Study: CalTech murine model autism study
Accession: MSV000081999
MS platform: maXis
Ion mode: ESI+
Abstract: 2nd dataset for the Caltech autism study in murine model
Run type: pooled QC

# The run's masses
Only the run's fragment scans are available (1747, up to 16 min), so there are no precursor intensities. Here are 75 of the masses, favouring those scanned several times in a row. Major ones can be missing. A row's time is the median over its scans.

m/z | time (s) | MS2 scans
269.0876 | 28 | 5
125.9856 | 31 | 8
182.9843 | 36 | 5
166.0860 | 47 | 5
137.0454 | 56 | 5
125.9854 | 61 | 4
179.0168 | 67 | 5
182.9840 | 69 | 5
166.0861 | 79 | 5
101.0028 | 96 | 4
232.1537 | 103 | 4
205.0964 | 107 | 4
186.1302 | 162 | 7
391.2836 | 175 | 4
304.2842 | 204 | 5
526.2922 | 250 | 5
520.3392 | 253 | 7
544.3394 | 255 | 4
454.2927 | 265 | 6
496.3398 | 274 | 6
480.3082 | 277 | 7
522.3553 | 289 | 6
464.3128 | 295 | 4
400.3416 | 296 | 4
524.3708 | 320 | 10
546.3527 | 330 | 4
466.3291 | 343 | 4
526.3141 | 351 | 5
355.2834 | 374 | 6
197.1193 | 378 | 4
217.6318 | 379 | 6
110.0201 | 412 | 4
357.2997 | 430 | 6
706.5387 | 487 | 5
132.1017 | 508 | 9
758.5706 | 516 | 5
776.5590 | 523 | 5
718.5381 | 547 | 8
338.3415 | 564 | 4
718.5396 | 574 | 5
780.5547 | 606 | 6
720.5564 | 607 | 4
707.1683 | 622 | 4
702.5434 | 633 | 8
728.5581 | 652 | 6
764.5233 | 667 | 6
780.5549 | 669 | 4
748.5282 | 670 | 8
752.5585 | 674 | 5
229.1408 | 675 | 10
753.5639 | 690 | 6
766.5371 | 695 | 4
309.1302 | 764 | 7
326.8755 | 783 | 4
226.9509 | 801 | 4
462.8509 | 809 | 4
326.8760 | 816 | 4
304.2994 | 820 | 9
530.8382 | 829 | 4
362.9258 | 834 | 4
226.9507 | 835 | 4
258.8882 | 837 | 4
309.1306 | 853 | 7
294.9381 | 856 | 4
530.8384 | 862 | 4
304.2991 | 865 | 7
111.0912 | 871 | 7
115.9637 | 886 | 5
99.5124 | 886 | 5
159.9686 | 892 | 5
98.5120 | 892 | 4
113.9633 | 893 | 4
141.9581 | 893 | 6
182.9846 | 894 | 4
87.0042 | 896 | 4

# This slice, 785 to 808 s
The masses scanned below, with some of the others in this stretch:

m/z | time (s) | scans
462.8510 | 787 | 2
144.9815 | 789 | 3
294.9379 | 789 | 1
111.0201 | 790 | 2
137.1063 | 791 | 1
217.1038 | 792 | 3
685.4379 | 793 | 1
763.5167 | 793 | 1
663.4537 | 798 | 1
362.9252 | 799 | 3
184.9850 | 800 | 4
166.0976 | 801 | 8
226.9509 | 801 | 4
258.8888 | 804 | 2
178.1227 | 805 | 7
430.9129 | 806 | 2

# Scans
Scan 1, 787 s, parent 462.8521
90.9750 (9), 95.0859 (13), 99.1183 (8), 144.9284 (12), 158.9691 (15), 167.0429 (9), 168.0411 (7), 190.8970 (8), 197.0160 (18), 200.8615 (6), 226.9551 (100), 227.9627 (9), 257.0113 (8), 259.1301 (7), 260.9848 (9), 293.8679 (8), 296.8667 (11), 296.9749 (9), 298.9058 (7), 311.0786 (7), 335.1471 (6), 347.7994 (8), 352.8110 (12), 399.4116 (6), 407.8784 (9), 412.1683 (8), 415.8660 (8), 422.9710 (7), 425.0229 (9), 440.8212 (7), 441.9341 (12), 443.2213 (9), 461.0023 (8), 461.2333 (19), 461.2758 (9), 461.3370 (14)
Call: Likely inorganic or metal-containing ion. This scan alone may not settle the call.

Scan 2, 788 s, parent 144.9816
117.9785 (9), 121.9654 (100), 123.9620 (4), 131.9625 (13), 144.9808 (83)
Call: Likely inorganic or metal-containing ion.

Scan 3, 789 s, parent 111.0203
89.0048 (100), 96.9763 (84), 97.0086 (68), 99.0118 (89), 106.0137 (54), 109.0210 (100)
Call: Ion formula probably C2H8O3P+. This scan alone may not settle the call.

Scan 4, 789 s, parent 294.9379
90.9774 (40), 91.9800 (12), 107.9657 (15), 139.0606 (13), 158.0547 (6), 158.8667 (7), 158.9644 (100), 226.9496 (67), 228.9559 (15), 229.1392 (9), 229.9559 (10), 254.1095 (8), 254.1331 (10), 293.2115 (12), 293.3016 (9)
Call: Likely salt cluster ion.

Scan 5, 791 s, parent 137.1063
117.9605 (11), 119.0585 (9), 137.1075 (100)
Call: Ion formula probably C8H13N2+. This scan alone may not settle the call.

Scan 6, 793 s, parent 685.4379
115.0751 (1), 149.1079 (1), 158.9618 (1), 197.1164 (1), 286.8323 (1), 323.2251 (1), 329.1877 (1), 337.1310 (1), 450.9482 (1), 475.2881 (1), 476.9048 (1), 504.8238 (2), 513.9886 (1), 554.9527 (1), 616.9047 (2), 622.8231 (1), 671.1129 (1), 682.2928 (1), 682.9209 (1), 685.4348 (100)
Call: Ion formula probably C42H63NaO4P+. Another ion of the same compound would help confirm this.

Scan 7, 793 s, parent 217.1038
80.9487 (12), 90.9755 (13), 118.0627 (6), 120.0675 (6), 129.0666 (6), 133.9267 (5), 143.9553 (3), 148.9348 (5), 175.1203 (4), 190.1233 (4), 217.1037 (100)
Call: Likely inorganic or metal-containing ion. This scan alone may not settle the call.

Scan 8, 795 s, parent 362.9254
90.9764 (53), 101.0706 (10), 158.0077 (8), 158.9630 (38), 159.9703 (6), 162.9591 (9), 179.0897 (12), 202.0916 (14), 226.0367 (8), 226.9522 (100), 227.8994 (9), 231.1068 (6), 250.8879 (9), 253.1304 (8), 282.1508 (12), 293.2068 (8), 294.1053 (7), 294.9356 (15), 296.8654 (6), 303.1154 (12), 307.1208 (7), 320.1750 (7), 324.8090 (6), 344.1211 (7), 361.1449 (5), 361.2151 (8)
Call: Likely salt cluster ion. This scan alone may not settle the call.

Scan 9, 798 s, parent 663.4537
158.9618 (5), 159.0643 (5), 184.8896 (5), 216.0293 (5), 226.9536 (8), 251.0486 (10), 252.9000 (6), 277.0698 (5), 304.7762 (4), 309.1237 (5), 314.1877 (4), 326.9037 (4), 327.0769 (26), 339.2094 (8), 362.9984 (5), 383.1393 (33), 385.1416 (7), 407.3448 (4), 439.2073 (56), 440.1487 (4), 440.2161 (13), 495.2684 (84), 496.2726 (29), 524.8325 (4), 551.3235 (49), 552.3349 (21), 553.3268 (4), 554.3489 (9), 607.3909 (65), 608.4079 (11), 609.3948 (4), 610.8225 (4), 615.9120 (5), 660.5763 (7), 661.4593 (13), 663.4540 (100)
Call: [M+H]+ of C42H63O4P; probably Tris(2,4-di-tert-butylphenyl)phosphate, CC(C)(C)c1ccc(OP(=O)(Oc2ccc(C(C)(C)C)cc2C(C)(C)C)Oc2ccc(C(C)(C)C)cc2C(C)(C)C)c(C(C)(C)C)c1 or a near isomer.
Ranked candidates for C42H63O4P [M+H]+:
- 0.39 Tris(2,4-di-tert-butylphenyl)phosphate, CC(C)(C)c1ccc(OP(=O)(Oc2ccc(C(C)(C)C)cc2C(C)(C)C)Oc2ccc(C(C)(C)C)cc2C(C)(C)C)c(C(C)(C)C)c1
- 0.61 none of these
Peaks:
- 309.1237 C16H22O4P+
- 327.0769 C18H16O4P+
- 383.1393 C22H24O4P+
- 495.2684 C30H40O4P+
- 551.3235 C34H48O4P+
- 607.3909 C38H56O4P+
- 663.4540 C42H64O4P+ precursor

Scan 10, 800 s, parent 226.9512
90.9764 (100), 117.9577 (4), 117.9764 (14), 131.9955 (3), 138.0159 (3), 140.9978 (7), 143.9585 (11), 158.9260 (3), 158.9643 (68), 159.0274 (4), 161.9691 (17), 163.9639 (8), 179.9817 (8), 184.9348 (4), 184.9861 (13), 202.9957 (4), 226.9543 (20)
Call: Likely salt cluster ion.

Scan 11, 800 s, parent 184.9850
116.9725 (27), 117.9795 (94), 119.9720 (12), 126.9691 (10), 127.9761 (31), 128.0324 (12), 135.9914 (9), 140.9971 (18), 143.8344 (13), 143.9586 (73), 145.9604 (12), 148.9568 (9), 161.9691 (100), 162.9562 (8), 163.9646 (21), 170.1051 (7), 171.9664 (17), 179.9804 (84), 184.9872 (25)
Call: Likely inorganic or metal-containing ion.

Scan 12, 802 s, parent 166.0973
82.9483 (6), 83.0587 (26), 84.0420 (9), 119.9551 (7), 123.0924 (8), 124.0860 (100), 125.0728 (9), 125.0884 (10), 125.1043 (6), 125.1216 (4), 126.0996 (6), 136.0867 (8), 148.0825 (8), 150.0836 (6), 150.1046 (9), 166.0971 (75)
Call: C8H12N3O+; most likely C8H11N3O as [M+H]+. No structure assigned. This scan alone may not settle the call.
Ranked candidates for C8H11N3O [M+H]+:
- 0.08 N-(2,5-dimethylpyrimidin-4-yl)acetamide, CC(=O)Nc1nc(C)ncc1C (in silico)
- 0.04 CC(=O)Nc1cnc(C)nc1C (in silico)
- 0.03 CC(=O)Nc1nc(C)cnc1C (in silico)
- 0.85 none of these
Peaks:
- 123.0924 C7H11N2+
- 124.0860 C6H10N3+
- 136.0867 C7H10N3+
- 166.0971 C8H12N3O+ precursor

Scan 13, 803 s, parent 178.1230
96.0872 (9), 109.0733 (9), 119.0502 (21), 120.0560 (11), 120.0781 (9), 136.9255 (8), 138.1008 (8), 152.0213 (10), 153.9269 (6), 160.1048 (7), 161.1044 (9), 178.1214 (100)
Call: Ion formula probably C11H16NO+.

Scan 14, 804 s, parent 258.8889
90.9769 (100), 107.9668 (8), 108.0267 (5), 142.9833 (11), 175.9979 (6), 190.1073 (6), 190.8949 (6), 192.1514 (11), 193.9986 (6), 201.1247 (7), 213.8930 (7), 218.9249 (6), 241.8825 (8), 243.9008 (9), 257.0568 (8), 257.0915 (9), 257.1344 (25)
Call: Likely salt cluster ion: CH5O4Cl2Na3K+. This scan alone may not settle the call.

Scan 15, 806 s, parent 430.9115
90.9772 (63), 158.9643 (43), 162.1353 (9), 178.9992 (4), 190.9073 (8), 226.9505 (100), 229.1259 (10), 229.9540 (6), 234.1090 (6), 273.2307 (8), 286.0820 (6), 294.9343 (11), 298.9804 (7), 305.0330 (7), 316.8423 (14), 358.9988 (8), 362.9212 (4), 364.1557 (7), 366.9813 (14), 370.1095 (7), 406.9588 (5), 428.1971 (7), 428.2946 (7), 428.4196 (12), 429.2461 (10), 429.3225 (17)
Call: Likely salt cluster ion.

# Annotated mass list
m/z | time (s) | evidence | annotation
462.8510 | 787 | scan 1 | probably an inorganic or metal-containing ion
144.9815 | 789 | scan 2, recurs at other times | probably an inorganic or metal-containing ion (perhaps background, or a peak's tail)
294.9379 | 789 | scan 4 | probably a salt cluster ion
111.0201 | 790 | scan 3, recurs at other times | tentatively C2H8O3P+ (perhaps background, or a peak's tail)
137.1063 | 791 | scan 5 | tentatively C8H13N2+
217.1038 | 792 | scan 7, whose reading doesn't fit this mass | unassigned
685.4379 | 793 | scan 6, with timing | probably [M+Na]+ of the molecule that gives 663.4537 (likely Tris(2,4-di-tert-butylphenyl)phosphate or an isomer), usually a lab contaminant
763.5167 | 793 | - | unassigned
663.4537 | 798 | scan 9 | likely Tris(2,4-di-tert-butylphenyl)phosphate or an isomer, C42H63O4P [M+H]+, usually a lab contaminant
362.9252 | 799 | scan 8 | probably a salt cluster ion
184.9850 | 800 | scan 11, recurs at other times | probably an inorganic or metal-containing ion (perhaps background, or a peak's tail)
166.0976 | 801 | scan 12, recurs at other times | probably C8H11N3O [M+H]+ (perhaps background, or a peak's tail)
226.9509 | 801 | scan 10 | probably a salt cluster ion
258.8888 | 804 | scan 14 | probably a salt cluster ion
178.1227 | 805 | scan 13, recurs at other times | tentatively C11H16NO+ (perhaps background, or a peak's tail)
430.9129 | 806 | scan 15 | probably a salt cluster ion

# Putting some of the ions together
- At 798 s, 2 masses probably come from one molecule, likely Tris(2,4-di-tert-butylphenyl)phosphate or an isomer (C42H63O4P), usually a lab contaminant: 663.4537 [M+H]+ and 685.4379 [M+Na]+.